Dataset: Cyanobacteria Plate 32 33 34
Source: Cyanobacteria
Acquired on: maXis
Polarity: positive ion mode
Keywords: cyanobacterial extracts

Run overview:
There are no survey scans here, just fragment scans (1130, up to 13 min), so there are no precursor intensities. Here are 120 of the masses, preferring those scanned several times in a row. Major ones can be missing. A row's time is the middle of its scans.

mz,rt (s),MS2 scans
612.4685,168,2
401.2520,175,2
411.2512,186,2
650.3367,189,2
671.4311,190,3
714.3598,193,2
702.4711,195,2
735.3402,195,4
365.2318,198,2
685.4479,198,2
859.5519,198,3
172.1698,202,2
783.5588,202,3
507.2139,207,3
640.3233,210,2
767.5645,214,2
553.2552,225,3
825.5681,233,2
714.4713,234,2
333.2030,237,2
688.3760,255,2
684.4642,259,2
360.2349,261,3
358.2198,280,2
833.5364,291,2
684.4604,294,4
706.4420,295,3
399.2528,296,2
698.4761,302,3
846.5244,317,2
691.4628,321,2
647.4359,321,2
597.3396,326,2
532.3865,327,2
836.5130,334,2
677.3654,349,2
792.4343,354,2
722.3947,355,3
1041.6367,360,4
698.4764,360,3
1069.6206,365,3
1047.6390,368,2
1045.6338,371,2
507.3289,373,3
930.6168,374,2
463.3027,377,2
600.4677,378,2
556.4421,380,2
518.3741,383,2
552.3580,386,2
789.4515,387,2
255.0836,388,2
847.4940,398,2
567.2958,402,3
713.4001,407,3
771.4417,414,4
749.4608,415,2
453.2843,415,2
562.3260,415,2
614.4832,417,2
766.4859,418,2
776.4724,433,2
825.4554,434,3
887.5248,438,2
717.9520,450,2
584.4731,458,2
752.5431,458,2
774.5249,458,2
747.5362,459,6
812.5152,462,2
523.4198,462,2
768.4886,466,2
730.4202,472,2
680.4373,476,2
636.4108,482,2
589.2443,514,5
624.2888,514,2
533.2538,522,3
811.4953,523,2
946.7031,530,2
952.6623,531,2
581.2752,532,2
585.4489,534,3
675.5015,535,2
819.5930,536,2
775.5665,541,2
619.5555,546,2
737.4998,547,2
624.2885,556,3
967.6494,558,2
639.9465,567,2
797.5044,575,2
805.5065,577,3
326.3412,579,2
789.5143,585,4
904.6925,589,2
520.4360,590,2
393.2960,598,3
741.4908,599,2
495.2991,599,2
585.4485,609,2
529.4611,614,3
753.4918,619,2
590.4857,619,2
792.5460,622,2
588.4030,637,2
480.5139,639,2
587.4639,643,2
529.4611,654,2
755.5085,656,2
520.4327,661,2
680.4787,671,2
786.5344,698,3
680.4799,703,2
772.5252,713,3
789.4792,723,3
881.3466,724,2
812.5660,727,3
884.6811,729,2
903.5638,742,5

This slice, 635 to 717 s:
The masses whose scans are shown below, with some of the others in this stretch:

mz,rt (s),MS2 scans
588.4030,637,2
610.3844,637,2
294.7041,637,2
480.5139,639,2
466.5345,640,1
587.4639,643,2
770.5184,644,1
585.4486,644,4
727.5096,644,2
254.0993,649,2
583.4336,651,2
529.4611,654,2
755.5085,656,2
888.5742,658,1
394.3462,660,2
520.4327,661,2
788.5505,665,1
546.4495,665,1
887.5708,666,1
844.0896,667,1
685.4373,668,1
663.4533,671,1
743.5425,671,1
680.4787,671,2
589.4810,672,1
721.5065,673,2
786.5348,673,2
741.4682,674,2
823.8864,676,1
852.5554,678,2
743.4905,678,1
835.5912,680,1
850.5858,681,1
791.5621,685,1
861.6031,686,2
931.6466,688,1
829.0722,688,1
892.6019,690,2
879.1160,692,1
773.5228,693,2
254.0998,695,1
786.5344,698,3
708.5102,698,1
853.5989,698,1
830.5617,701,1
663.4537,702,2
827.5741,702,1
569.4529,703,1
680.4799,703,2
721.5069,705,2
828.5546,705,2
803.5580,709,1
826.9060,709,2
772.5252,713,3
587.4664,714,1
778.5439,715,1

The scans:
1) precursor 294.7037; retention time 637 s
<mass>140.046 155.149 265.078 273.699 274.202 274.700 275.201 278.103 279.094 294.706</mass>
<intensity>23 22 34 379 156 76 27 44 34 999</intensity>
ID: Reads as inorganic or metal-containing ion. This scan alone may not settle the call. Confidence 0.78.

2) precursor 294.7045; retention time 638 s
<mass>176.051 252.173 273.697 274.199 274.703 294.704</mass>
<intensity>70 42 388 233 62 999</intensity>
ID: Reads as inorganic or metal-containing ion. This scan alone may not settle the call. Confidence 0.72.

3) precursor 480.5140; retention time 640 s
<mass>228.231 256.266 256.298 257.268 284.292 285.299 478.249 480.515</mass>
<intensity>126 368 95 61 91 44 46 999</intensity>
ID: Composition C32H66NO+; not identified further. This scan alone may not settle the call.

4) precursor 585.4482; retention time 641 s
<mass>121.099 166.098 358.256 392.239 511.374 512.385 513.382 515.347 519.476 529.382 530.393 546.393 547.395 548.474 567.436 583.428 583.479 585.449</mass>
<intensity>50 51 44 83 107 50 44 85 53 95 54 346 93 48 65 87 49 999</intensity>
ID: Precursor loses H2O to 567.436, C4H8 to 529.382. No confident formula. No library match.

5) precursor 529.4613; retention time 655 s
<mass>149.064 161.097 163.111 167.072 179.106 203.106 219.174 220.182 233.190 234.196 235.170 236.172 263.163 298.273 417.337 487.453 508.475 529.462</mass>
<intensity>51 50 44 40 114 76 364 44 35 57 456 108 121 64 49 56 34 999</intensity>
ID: Tentative formulas, best first: C35H61O3+, score 0.64. If right, neutral C35H60O3, [M+H]+. If C35H61O3+: peaks explained: 487.453 C33H59O2+, 417.337 C27H45O3+, 263.163 C16H23O3+, 235.170 C15H23O2+, 233.190 C16H25O+, 219.174 C15H23O+, 203.106 C13H15O2+, 179.106 C11H15O2+, 163.111 C11H15O+, 161.097 C11H13O+. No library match.

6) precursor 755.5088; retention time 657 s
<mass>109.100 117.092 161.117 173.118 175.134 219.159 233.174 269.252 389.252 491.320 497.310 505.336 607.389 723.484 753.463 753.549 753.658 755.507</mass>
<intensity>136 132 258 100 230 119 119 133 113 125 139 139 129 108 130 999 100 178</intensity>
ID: Precursor loses CH4O to 723.484. Low-mass fragments fit 117.092 C6H13O2+, 109.100 C8H13+. No confident formula. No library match.

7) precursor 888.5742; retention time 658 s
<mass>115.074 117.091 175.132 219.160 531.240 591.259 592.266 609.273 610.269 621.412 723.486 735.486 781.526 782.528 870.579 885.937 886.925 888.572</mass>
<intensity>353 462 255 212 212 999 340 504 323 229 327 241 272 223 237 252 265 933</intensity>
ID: Tentative composition C55H75N4O6+. Confidence 0.76. Class: Tetrapyrroles and derivatives. What was isolated is the M+1 isotope of that ion.

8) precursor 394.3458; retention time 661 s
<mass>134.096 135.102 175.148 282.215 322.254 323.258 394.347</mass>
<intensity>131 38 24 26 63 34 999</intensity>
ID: [M+H]+ of C28H43N; best candidate, uncertain: DODPA, CC(C)(C)CC(C)(C)c1ccc(Nc2ccc(C(C)(C)CC(C)(C)C)cc2)cc1. Confidence 0.69. Class: Benzene and substituted derivatives.
Fragment ions:
- 134.096 C9H12N+
- 175.148 C13H19+
- 322.254 C23H32N+
- 394.347 C28H44N+ (precursor)
Ranked candidates for C28H43N [M+H]+:
- 0.69 DODPA, CC(C)(C)CC(C)(C)c1ccc(Nc2ccc(C(C)(C)CC(C)(C)C)cc2)cc1
- 0.12 CCCCCC(C)(C)c1ccc(Nc2ccc(C(C)(C)CCCCC)cc2)cc1
- 0.04 CCC(C)(C)C(C)(C)c1ccc(Nc2ccc(C(C)(C)C(C)(C)CC)cc2)cc1
- 0.15 none of these

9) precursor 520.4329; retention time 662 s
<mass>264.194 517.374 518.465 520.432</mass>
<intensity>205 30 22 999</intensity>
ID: Tentative composition C30H59NNaO4+. Confidence 0.60.

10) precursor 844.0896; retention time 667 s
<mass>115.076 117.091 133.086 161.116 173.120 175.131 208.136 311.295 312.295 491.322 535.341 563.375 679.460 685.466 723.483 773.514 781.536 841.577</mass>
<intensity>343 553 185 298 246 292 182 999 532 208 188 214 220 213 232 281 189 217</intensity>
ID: Low-mass fragments fit 133.086 C6H13O3+, 115.076 C6H11O2+. No confident formula. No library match.

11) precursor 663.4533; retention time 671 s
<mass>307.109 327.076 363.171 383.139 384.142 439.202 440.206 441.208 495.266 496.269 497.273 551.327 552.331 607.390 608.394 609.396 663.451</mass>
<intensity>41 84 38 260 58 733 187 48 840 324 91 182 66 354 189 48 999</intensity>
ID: Putatively Tris(2,4-di-tert-butylphenyl)phosphate (C42H63O4P, [M+H]+): CC(C)(C)c1ccc(OP(=O)(Oc2ccc(C(C)(C)C)cc2C(C)(C)C)Oc2ccc(C(C)(C)C)cc2C(C)(C)C)c(C(C)(C)C)c1 Isomers are not excluded. Class: Organic acids and derivatives > Organic phosphoric acids and derivatives.
Fragment ions:
- 327.076 C18H16O4P+
- 383.139 C22H24O4P+
- 439.202 C26H32O4P+
- 495.266 C30H40O4P+
- 551.327 C34H48O4P+
- 607.390 C38H56O4P+
- 663.451 C42H64O4P+ (precursor)

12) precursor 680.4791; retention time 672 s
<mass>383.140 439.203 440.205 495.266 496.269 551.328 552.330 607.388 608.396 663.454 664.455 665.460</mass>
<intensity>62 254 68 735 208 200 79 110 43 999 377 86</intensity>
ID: Elutes with scan 11, and together they fit one molecule, C42H63O4P, as [M+H]+ there and [M+NH4]+ here. [M+NH4]+ of C42H63O4P, probably Tris(2,4-di-tert-butylphenyl)phosphate, CC(C)(C)c1ccc(OP(=O)(Oc2ccc(C(C)(C)C)cc2C(C)(C)C)Oc2ccc(C(C)(C)C)cc2C(C)(C)C)c(C(C)(C)C)c1. Confidence 0.78. Class: Organic phosphoric acids and derivatives.
Fragment ions:
- 383.140 C22H24O4P+
- 439.203 C26H32O4P+
- 495.266 C30H40O4P+
- 551.328 C34H48O4P+
- 607.388 C38H56O4P+
- 663.454 C42H64O4P+
Ranked candidates for C42H63O4P [M+NH4]+:
- 0.78 Tris(2,4-di-tert-butylphenyl)phosphate, CC(C)(C)c1ccc(OP(=O)(Oc2ccc(C(C)(C)C)cc2C(C)(C)C)Oc2ccc(C(C)(C)C)cc2C(C)(C)C)c(C(C)(C)C)c1
- 0.22 none of these

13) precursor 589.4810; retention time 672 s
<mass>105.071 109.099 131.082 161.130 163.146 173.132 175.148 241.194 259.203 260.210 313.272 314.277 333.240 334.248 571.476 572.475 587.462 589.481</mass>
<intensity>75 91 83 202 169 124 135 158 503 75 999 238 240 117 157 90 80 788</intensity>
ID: Low-mass fragments fit 173.132 C13H17+, 105.071 C8H9+. No confident formula. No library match.

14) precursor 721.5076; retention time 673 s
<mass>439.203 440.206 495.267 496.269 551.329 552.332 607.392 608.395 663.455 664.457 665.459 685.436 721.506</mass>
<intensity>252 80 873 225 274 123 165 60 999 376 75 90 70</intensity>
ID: Tentative composition C44H70N2O4P+. Another ion of the same compound would help confirm this. Confidence 0.83.
Fragment ions:
- 439.203 C26H32O4P+
- 495.267 C30H40O4P+
- 551.329 C34H48O4P+
- 607.392 C38H56O4P+
- 663.455 C42H64O4P+
- 721.506 C44H70N2O4P+ (precursor)

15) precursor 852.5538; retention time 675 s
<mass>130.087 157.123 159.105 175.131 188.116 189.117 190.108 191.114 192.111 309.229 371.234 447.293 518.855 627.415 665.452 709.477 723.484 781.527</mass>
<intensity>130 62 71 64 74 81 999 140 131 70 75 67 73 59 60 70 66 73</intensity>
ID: Low-mass fragments fit 157.123 C9H17O2+, 130.087 C6H12NO2+. No confident formula. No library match.

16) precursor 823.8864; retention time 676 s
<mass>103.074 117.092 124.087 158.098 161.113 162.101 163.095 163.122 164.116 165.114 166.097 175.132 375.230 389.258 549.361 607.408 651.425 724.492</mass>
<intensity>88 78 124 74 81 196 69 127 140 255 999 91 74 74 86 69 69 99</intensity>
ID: Low-mass fragments fit 163.122 C10H15N2+, 117.092 C6H13O2+. No confident formula. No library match.

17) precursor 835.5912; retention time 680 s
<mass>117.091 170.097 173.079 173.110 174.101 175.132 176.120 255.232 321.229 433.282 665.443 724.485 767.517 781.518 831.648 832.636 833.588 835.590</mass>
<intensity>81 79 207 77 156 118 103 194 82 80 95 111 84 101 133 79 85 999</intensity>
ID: Low-mass fragments fit 170.097 C12H12N+, 117.091 C6H13O2+. No confident formula. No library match.

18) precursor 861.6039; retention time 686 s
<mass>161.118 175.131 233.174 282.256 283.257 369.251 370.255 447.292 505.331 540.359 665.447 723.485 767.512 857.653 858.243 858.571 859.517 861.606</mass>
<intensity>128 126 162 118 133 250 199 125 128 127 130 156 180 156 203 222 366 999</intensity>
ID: Low-mass fragments fit 161.118 C8H17O3+. No confident formula. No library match.

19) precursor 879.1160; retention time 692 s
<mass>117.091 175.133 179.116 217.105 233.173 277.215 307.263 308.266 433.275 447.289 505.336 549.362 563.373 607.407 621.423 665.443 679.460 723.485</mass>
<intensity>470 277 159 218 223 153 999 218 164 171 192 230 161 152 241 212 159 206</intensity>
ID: No confident formula. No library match.

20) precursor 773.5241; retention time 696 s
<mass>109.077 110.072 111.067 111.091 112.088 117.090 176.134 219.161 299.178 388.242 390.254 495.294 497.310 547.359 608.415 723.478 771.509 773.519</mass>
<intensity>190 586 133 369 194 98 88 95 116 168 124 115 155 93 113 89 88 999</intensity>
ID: Low-mass fragments fit 111.091 C6H11N2+, 109.077 C6H9N2+. No confident formula. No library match.

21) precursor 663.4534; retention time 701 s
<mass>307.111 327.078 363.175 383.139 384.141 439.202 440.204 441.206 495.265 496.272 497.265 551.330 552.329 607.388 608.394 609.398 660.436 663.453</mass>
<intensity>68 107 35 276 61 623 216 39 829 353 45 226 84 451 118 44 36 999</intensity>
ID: C42H63O4P, seen as [M+H]+. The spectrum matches Tris(2,4-di-tert-butylphenyl)phosphate, CC(C)(C)c1ccc(OP(=O)(Oc2ccc(C(C)(C)C)cc2C(C)(C)C)Oc2ccc(C(C)(C)C)cc2C(C)(C)C)c(C(C)(C)C)c1 (MSI level 2). Belongs to Organic acids and derivatives > Organic phosphoric acids and derivatives.
Fragment ions:
- 327.078 C18H16O4P+
- 383.139 C22H24O4P+
- 439.202 C26H32O4P+
- 495.265 C30H40O4P+
- 496.272 C30H41O4P+•
- 551.330 C34H48O4P+
- 607.388 C38H56O4P+
- 663.453 C42H64O4P+ (precursor)

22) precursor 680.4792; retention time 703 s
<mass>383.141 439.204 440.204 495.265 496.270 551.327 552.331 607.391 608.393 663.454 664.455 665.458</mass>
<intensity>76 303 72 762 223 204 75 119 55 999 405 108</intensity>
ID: Appears at about the same time as scan 21, and the two masses fit one molecule, C42H63O4P, as [M+H]+ there and [M+NH4]+ here. [M+NH4]+ of C42H63O4P, probably Tris(2,4-di-tert-butylphenyl)phosphate, CC(C)(C)c1ccc(OP(=O)(Oc2ccc(C(C)(C)C)cc2C(C)(C)C)Oc2ccc(C(C)(C)C)cc2C(C)(C)C)c(C(C)(C)C)c1. Confidence 0.84. Class: Organic phosphoric acids and derivatives.
Fragment ions:
- 383.141 C22H24O4P+
- 439.204 C26H32O4P+
- 495.265 C30H40O4P+
- 551.327 C34H48O4P+
- 607.391 C38H56O4P+
- 663.454 C42H64O4P+
Ranked candidates for C42H63O4P [M+NH4]+:
- 0.84 Tris(2,4-di-tert-butylphenyl)phosphate, CC(C)(C)c1ccc(OP(=O)(Oc2ccc(C(C)(C)C)cc2C(C)(C)C)Oc2ccc(C(C)(C)C)cc2C(C)(C)C)c(C(C)(C)C)c1
- 0.16 none of these

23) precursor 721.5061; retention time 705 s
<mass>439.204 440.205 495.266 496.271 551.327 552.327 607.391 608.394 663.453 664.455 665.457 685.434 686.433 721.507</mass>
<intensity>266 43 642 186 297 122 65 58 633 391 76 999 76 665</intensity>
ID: Tentative composition C44H70N2O4P+. Another ion of the same compound would help confirm this. Confidence 0.84.
Fragment ions:
- 439.204 C26H32O4P+
- 495.266 C30H40O4P+
- 551.327 C34H48O4P+
- 607.391 C38H56O4P+
- 663.453 C42H64O4P+
- 721.507 C44H70N2O4P+ (precursor)

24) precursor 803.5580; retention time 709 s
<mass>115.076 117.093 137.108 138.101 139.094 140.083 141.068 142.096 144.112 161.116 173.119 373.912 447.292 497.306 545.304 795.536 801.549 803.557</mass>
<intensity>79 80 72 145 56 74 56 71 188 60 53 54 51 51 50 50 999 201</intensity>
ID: Low-mass fragments fit 137.108 C8H13N2+, 115.076 C6H11O2+. No confident formula. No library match.

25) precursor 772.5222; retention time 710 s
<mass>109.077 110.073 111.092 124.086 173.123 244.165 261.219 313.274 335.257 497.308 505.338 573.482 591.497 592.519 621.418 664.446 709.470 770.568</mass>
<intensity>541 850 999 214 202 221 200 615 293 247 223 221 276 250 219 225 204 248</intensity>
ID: Low-mass fragments fit 111.092 C6H11N2+, 109.077 C6H9N2+. No confident formula. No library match.

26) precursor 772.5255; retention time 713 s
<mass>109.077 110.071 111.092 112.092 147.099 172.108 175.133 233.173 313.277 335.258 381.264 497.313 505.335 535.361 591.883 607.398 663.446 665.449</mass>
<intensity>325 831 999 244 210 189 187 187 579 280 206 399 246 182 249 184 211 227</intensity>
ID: Low-mass fragments fit 111.092 C6H11N2+, 109.077 C6H9N2+. No confident formula. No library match.

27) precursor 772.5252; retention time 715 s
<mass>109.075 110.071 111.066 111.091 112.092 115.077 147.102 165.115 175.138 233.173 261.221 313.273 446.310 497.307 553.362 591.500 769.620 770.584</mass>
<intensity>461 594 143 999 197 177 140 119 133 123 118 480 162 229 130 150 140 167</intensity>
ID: Low-mass fragments fit 111.091 C6H11N2+, 110.071 C5H8N3+. No confident formula. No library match.

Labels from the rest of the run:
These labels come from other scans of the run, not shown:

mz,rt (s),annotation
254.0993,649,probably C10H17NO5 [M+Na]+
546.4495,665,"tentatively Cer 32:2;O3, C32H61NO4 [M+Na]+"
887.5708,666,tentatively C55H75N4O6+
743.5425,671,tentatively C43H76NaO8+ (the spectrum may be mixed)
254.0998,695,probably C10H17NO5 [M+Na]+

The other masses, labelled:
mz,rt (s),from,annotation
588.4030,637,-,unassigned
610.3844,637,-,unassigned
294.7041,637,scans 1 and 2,probably an inorganic or metal-containing ion
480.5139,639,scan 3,probably C32H66NO+
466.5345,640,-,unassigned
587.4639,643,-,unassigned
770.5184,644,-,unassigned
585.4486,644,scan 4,unassigned
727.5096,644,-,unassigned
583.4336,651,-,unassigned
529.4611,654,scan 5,unassigned
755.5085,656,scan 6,unassigned
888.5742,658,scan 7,perhaps an isotope peak of C55H75N4O6+
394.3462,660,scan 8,"tentatively DODPA, C28H43N [M+H]+, usually a lab contaminant"
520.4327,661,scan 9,tentatively C30H59NNaO4+
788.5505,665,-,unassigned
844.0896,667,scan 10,unassigned
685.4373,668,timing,"probably [M+Na]+ of the molecule that gives 663.4533 (putatively Tris(2,4-di-tert-butylphenyl)phosphate), usually a lab contaminant"
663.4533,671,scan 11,"putatively Tris(2,4-di-tert-butylphenyl)phosphate, C42H63O4P [M+H]+, usually a lab contaminant"
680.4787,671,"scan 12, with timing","probably [M+NH4]+ of the molecule that gives 663.4533 (putatively Tris(2,4-di-tert-butylphenyl)phosphate), usually a lab contaminant"
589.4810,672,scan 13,unassigned
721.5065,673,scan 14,tentatively C44H70N2O4P+
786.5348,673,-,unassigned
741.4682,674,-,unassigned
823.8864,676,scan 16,unassigned
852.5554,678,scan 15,unassigned
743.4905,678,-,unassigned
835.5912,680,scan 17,unassigned
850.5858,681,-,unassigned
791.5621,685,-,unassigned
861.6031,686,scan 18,unassigned
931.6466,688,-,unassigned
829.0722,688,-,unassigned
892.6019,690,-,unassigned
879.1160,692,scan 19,unassigned
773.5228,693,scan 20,unassigned
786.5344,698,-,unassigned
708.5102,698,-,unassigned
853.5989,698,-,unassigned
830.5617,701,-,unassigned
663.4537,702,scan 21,"putatively Tris(2,4-di-tert-butylphenyl)phosphate, C42H63O4P [M+H]+, usually a lab contaminant"
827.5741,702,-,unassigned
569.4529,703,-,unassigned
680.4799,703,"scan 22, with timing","probably [M+NH4]+ of the molecule that gives 663.4537 (putatively Tris(2,4-di-tert-butylphenyl)phosphate), usually a lab contaminant"
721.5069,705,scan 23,tentatively C44H70N2O4P+
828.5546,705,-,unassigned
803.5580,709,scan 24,unassigned
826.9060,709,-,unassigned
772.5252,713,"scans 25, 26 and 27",unassigned
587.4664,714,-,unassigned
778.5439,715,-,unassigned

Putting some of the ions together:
- At 671 s, 3 masses probably come from one molecule, putatively Tris(2,4-di-tert-butylphenyl)phosphate (C42H63O4P), usually a lab contaminant: 663.4533 [M+H]+, 685.4373 [M+Na]+ and 680.4787 [M+NH4]+.
- At 702 s, 2 masses probably come from one molecule, putatively Tris(2,4-di-tert-butylphenyl)phosphate (C42H63O4P), usually a lab contaminant: 663.4537 [M+H]+ and 680.4799 [M+NH4]+.